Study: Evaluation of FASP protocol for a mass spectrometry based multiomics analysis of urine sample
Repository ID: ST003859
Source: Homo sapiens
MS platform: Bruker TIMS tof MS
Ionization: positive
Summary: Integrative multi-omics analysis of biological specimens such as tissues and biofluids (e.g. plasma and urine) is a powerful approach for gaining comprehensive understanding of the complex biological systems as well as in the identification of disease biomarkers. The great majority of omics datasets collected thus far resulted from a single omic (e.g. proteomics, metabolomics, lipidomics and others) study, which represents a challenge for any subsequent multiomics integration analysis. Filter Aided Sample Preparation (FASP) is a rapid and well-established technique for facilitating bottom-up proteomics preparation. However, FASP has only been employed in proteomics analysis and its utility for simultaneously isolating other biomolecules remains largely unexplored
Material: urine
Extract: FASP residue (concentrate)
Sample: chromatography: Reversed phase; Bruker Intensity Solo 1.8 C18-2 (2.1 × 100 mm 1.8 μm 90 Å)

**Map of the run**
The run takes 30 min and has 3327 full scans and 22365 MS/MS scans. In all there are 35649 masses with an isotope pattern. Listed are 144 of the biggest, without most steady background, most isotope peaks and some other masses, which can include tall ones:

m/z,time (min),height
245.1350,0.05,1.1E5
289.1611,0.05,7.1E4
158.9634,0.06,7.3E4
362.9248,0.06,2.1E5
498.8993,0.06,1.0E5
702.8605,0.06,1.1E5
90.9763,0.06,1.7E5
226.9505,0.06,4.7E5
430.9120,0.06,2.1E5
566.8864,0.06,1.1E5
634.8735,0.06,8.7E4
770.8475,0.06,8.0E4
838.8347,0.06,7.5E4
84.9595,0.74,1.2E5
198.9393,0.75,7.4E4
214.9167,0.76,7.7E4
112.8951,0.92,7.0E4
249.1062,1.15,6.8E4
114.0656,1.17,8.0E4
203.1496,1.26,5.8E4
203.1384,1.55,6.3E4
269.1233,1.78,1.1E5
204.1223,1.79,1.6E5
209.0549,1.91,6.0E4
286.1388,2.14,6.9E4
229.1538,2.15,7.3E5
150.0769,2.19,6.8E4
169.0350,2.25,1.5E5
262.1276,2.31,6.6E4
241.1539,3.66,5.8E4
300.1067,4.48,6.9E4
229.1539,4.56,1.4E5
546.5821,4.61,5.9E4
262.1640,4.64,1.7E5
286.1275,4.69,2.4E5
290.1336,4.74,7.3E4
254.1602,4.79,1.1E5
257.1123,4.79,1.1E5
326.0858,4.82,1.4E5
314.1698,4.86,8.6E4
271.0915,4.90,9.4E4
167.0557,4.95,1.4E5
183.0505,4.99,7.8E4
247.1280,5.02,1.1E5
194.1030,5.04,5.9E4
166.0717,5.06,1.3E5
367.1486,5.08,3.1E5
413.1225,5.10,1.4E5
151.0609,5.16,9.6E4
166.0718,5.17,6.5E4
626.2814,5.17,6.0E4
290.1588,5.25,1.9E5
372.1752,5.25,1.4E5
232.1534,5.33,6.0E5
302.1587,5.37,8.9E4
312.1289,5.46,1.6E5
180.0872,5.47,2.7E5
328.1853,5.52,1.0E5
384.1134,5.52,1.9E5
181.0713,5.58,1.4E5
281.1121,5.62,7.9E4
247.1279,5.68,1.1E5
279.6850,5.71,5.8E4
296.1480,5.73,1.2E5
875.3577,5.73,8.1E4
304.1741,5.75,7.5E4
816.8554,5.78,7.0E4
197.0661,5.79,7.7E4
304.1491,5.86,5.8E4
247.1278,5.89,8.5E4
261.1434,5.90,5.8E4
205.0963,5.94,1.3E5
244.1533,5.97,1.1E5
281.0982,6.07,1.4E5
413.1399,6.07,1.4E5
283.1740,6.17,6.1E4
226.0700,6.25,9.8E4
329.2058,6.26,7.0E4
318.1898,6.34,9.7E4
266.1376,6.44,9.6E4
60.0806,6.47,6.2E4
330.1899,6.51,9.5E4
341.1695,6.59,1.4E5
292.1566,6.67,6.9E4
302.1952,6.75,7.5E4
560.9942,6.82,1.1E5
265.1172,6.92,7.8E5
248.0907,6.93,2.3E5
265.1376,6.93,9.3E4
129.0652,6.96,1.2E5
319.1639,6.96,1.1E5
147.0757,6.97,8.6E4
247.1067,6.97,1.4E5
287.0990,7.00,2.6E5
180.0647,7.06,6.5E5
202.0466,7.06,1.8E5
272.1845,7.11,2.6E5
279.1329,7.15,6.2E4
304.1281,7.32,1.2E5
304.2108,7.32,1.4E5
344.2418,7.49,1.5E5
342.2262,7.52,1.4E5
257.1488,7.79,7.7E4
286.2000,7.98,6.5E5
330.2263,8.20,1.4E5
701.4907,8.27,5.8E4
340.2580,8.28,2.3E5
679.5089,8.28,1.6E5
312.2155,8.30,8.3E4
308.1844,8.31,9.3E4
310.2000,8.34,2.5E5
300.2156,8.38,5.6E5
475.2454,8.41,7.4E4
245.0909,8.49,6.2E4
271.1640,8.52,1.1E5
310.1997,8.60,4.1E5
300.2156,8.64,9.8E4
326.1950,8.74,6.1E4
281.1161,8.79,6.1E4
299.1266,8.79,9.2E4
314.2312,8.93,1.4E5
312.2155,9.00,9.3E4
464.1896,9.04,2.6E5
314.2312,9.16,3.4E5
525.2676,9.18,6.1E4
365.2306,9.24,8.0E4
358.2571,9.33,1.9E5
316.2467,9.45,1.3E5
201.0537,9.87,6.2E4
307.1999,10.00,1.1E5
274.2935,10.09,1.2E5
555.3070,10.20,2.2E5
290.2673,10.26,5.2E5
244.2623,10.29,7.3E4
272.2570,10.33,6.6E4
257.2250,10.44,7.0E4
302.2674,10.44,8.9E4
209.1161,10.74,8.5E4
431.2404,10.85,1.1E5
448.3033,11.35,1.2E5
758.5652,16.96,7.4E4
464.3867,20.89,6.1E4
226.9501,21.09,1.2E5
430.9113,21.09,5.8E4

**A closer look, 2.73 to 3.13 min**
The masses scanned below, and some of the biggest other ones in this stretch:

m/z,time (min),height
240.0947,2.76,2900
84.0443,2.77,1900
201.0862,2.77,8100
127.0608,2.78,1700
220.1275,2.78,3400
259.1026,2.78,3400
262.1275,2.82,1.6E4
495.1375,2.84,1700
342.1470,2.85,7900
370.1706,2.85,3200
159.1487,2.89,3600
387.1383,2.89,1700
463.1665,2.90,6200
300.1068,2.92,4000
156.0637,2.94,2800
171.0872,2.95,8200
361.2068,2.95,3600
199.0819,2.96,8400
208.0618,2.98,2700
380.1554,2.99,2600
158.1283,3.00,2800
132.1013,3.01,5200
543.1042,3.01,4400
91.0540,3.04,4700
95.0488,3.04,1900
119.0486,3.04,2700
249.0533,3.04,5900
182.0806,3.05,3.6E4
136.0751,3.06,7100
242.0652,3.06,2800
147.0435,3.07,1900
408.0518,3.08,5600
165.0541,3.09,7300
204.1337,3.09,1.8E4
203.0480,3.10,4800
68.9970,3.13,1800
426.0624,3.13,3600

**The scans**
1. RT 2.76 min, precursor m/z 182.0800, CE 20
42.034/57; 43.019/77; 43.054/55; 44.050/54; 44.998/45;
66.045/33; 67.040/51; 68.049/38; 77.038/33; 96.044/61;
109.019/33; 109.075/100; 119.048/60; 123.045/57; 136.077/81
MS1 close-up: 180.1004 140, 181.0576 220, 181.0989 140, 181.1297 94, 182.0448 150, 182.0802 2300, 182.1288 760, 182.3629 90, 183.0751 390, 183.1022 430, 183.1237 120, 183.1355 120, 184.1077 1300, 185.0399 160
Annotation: Ion formula probably C9H12NO3+.

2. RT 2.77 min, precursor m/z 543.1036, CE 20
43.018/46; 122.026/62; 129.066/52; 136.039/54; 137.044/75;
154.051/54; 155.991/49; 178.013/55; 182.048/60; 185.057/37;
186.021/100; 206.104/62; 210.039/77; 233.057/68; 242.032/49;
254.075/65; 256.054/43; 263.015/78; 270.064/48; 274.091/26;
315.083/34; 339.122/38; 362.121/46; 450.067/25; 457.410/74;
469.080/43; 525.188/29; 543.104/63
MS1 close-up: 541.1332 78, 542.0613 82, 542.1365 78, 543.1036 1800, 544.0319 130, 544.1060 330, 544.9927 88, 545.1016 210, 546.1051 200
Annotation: Fragments with one fitting formula: 129.066 C5H9N2O2+, 43.018 C2H3O+. No confident formula. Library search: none.

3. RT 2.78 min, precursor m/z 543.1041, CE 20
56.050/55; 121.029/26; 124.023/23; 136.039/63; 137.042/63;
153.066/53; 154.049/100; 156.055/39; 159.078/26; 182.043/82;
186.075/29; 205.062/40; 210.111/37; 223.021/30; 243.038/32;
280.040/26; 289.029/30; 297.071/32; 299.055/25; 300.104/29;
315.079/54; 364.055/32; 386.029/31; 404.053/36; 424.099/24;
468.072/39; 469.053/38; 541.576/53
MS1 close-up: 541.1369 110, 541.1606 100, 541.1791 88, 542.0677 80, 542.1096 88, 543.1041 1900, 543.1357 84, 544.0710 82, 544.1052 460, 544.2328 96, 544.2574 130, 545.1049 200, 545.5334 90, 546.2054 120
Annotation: Losses from the precursor: C2H5NO2 to 468.072. Fragments with one fitting formula: 156.055 C9H6N3+, 154.049 C7H8NO3+, 153.066 C7H9N2O2+. No confident formula. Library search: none.

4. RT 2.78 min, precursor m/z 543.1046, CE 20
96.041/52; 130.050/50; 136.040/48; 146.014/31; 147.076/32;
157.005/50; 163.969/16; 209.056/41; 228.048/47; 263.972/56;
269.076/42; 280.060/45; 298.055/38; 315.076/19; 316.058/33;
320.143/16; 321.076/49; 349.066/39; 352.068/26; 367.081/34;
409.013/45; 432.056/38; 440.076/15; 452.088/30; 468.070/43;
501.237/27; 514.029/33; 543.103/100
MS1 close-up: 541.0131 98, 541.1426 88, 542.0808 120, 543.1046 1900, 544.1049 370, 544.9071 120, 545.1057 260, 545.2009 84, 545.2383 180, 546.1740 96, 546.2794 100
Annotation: Fragments with one fitting formula: 147.076 C5H11N2O3+, 130.050 C5H8NO3+. No confident formula. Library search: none.

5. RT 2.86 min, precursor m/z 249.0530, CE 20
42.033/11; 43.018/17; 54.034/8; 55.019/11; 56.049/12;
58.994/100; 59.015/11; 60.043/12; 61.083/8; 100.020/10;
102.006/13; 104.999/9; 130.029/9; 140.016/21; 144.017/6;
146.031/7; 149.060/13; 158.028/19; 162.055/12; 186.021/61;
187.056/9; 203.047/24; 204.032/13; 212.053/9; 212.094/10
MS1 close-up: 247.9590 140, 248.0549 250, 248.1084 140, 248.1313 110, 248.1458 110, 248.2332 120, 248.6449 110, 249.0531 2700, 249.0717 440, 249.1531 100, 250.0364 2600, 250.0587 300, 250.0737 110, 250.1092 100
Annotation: Ion formula probably C8H13N2O5S+. Estimated probability 0.57. Likely class: Carboxylic acids and derivatives.
Peak formulas, by exact mass:
- m/z 204.032 C7H10NO4S+ loss of CH3NO
- m/z 203.047 C7H11N2O3S+ loss of CH2O2
- m/z 186.021 C7H8NO3S+ loss of CH5NO2
- m/z 140.016 C6H6NOS+
- m/z 100.020 C4H6NS+
- m/z 58.994 C2H3S+
- m/z 56.049 C3H6N+
- m/z 54.034 C3H4N+
- m/z 43.018 C2H3O+
- m/z 42.033 C2H4N+

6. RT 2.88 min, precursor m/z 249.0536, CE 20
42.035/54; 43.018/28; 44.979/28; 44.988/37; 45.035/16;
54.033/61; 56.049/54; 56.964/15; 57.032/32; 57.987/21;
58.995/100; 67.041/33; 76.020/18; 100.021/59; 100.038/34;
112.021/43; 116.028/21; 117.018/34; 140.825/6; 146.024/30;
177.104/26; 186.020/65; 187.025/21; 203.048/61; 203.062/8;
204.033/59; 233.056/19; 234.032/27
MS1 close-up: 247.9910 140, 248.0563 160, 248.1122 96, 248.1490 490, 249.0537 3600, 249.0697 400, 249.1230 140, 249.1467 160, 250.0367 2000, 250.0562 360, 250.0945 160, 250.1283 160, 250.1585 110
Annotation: Ion formula probably C8H13N2O5S+. Estimated probability 0.76. Likely class: Carboxylic acids and derivatives. A better scan would help confirm this.
Peak formulas, by exact mass:
- m/z 203.048 C7H11N2O3S+ loss of CH2O2
- m/z 117.018 C4H5O4+
- m/z 112.021 C5H6NS+
- m/z 100.021 C4H6NS+
- m/z 58.995 C2H3S+
- m/z 57.032 C3H5O+
- m/z 56.049 C3H6N+
- m/z 54.033 C3H4N+
- m/z 44.979 CHS+
- m/z 43.018 C2H3O+

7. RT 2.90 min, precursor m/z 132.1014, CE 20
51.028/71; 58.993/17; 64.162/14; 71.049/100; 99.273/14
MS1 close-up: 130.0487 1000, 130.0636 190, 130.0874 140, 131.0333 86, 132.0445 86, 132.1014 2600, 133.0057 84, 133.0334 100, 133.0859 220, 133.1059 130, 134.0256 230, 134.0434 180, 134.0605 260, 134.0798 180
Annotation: Ion formula C6H14NO2+; adduct and structure open. Some main peaks are unassigned, so the spectrum may be mixed.

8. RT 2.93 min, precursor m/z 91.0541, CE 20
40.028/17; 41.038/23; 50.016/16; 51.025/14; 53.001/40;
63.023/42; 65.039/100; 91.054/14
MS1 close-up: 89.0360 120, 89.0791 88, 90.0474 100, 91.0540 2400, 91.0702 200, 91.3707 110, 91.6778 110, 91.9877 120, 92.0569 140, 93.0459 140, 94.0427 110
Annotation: Ion formula C7H7+; adduct and structure open. Estimated probability 0.99.
Peak formulas, by exact mass:
- m/z 91.054 C7H7+ precursor
- m/z 65.039 C5H5+ loss of C2H2
- m/z 63.023 C5H3+ loss of C2H4
- m/z 50.016 C4H2+•
- m/z 41.038 C3H5+ loss of C4H2

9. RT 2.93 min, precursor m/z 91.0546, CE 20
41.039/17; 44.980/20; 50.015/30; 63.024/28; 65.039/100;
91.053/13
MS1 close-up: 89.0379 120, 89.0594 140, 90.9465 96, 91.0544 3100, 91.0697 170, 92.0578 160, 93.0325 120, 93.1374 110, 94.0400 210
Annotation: Losses from the precursor: C2H4 to 63.024. Fragments with one fitting formula: 65.039 C5H5+. No confident formula. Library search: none.

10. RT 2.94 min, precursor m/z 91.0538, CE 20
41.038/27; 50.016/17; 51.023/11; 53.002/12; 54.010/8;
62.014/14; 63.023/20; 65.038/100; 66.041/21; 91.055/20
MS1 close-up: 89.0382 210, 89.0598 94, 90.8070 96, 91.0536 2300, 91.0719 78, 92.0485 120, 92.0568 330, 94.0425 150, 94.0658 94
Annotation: Ion formula C7H7+; adduct and structure open. Estimated probability 0.99.
Peak formulas, by exact mass:
- m/z 91.055 C7H7+ precursor
- m/z 65.038 C5H5+ loss of C2H2
- m/z 63.023 C5H3+ loss of C2H4
- m/z 51.023 C4H3+ loss of C3H4
- m/z 50.016 C4H2+•
- m/z 41.038 C3H5+ loss of C4H2

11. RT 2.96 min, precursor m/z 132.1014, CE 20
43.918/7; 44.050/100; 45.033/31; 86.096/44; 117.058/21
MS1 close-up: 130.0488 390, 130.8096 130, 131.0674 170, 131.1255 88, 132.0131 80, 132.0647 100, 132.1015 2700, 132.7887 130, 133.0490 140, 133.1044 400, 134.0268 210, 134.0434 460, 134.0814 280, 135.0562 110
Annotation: Likely formula C6H13NO2 ([M+H]+, ion C6H14NO2+). Estimated probability 0.83. Likely class: Carboxylic acids and derivatives.
Chance of each structure for C6H13NO2 [M+H]+:
- 0.32 Leucine, CC(C)CC(N)C(=O)O
- 0.05 Isoleucine, CCC(C)C(N)C(=O)O
- 0.63 something else
Peak formulas, by exact mass:
- m/z 86.096 C5H12N+ loss of CH2O2
- m/z 45.033 C2H5O+ loss of C4H9NO
- m/z 44.050 C2H6N+ loss of C4H8O2

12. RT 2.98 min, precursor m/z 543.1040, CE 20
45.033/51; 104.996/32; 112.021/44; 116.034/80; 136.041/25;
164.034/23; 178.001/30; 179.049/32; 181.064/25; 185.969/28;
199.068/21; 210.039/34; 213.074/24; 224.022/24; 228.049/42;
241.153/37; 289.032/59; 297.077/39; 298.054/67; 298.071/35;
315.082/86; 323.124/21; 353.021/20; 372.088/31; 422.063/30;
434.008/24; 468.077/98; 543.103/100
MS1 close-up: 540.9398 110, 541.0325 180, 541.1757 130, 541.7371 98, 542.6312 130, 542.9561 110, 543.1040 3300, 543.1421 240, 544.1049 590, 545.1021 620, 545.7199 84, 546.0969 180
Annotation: Fragments with one fitting formula: 116.034 C4H6NO3+, 45.033 C2H5O+. No confident formula. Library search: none.

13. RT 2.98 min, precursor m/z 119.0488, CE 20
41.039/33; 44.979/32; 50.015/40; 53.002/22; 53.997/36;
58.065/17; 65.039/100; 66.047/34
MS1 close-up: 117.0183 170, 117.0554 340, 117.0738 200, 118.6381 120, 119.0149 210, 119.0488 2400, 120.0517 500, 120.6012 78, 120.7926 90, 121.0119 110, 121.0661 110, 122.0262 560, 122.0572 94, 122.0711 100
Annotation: Ion formula probably C8H7O+. Estimated probability 0.64.
Chance of each structure for C8H6O [M+H]+:
- 0.08 6-methylcyclohexa-1,5-dien-3-yne-1-carbaldehyde, Cc1cc#ccc1C=O
- 0.06 Benzofuran, c1ccc2occc2c1
- 0.05 1-ethenoxycyclohexa-1,3-dien-5-yne, C=COc1c#cccc1
- 0.81 something else
Peak formulas, by exact mass:
- m/z 65.039 C5H5+ loss of C3H2O
- m/z 53.002 C3HO+ loss of C5H6
- m/z 50.015 C4H2+•

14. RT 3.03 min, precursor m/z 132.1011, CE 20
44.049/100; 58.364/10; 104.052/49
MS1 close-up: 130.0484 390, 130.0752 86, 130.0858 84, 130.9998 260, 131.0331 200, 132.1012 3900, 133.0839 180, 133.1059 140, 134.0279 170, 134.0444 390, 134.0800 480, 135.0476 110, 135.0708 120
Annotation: Likely formula C6H13NO2 ([M+H]+, ion C6H14NO2+). A better scan would help confirm this. Estimated probability 0.73.
Chance of each structure for C6H13NO2 [M+H]+:
- 0.29 Leucine, CC(C)CC(N)C(=O)O
- 0.04 Isoleucine, CCC(C)C(N)C(=O)O
- 0.67 something else
Peak formulas, by exact mass:
- m/z 44.049 C2H6N+ loss of C4H8O2

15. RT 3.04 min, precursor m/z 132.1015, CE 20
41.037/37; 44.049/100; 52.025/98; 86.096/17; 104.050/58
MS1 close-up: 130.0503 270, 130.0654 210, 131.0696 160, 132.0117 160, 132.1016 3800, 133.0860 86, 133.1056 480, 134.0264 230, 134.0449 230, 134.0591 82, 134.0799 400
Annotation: Likely formula C6H13NO2 ([M+H]+, ion C6H14NO2+). Some main peaks are unassigned, so the spectrum may be mixed.

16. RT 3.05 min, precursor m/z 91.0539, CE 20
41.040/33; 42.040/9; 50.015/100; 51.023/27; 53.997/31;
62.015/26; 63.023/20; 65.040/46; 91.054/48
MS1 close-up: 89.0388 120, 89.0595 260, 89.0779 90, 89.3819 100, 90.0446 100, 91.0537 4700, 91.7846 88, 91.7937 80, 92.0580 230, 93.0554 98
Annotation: Ion formula C7H7+; adduct and structure open. Estimated probability 0.96.
Peak formulas, by exact mass:
- m/z 91.054 C7H7+ precursor
- m/z 63.023 C5H3+ loss of C2H4
- m/z 51.023 C4H3+ loss of C3H4
- m/z 50.015 C4H2+•

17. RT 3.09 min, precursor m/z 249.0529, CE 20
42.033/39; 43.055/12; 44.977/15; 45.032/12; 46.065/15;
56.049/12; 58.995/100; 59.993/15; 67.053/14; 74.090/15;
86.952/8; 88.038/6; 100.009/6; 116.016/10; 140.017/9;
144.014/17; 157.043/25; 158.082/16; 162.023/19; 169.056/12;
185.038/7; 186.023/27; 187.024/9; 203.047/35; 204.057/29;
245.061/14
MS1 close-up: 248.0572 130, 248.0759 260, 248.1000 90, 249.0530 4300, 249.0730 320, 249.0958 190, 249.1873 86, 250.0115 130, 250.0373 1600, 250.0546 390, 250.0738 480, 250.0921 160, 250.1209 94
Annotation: Ion formula probably C8H13N2O5S+. Estimated probability 0.58. Likely class: Carboxylic acids and derivatives.
Peak formulas, by exact mass:
- m/z 203.047 C7H11N2O3S+ loss of CH2O2
- m/z 157.043 C6H9N2OS+ loss of C2H4O4
- m/z 140.017 C6H6NOS+
- m/z 116.016 C4H6NOS+
- m/z 88.038 C3H6NO2+
- m/z 67.053 C5H7+
- m/z 58.995 C2H3S+
- m/z 56.049 C3H6N+
- m/z 46.065 C2H8N+
- m/z 43.055 C3H7+
- m/z 42.033 C2H4N+

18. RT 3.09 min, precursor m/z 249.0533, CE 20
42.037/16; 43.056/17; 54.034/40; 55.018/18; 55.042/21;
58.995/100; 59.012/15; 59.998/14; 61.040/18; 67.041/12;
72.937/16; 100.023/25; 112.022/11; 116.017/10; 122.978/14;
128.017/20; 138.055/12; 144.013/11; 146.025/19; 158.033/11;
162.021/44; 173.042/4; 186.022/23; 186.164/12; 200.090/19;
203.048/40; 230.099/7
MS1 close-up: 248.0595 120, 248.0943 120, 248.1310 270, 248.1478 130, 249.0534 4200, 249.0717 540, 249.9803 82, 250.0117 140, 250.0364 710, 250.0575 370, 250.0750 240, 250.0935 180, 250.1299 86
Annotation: Ion formula probably C8H13N2O5S+. Estimated probability 0.59. Likely class: Carboxylic acids and derivatives.
Chance of each structure for C8H12N2O5S [M+H]+:
- 0.11 CC1(C(=O)O)NC(C(=O)NCC(=O)O)CS1 (in silico)
- 0.89 something else
Peak formulas, by exact mass:
- m/z 203.048 C7H11N2O3S+ loss of CH2O2
- m/z 186.022 C7H8NO3S+ loss of CH5NO2
- m/z 162.021 C5H8NO3S+ loss of C3H5NO2
- m/z 138.055 C7H8NO2+
- m/z 128.017 C5H6NOS+
- m/z 116.017 C4H6NOS+
- m/z 112.022 C5H6NS+
- m/z 59.012 C2H3O2+
- m/z 58.995 C2H3S+
- m/z 55.018 C3H3O+
- m/z 54.034 C3H4N+

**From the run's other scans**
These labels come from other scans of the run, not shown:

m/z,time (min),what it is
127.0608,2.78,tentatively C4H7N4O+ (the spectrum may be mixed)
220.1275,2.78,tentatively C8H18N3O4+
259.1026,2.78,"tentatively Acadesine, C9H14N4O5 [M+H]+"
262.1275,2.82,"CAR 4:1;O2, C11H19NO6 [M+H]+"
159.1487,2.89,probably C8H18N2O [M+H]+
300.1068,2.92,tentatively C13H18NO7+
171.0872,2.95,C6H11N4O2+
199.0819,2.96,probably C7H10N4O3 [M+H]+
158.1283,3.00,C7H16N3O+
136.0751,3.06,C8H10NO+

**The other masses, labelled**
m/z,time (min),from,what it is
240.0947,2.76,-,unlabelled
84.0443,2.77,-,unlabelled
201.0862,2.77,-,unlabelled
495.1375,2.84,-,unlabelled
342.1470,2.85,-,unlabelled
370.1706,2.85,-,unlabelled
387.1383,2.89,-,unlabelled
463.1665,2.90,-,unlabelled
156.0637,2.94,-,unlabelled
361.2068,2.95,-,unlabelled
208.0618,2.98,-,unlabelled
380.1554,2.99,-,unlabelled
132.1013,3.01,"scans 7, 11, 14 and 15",probably C6H13NO2 [M+H]+
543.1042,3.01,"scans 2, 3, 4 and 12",unlabelled
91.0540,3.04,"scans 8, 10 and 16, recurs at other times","C7H7+ (perhaps background, or a peak's tail)"
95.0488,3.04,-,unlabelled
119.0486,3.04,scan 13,tentatively C8H7O+
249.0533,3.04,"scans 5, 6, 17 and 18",tentatively C8H13N2O5S+
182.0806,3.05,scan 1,"tentatively C9H12NO3+, which with 165.0541 and 147.0435 fits [M+NH4]+ of C9H8O3"
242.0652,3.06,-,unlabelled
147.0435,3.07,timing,probably [M+H-H2O]+ of the molecule that gives 182.0806 (tentatively C9H8O3)
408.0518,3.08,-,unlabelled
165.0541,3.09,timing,probably [M+H]+ of the molecule that gives 182.0806 (tentatively C9H8O3)
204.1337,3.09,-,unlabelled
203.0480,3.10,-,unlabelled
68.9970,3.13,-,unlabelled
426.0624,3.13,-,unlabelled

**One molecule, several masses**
- At 3.05 min, 3 masses probably come from one molecule, C9H8O3: 182.0806 [M+NH4]+, 165.0541 [M+H]+ and 147.0435 [M+H-H2O]+.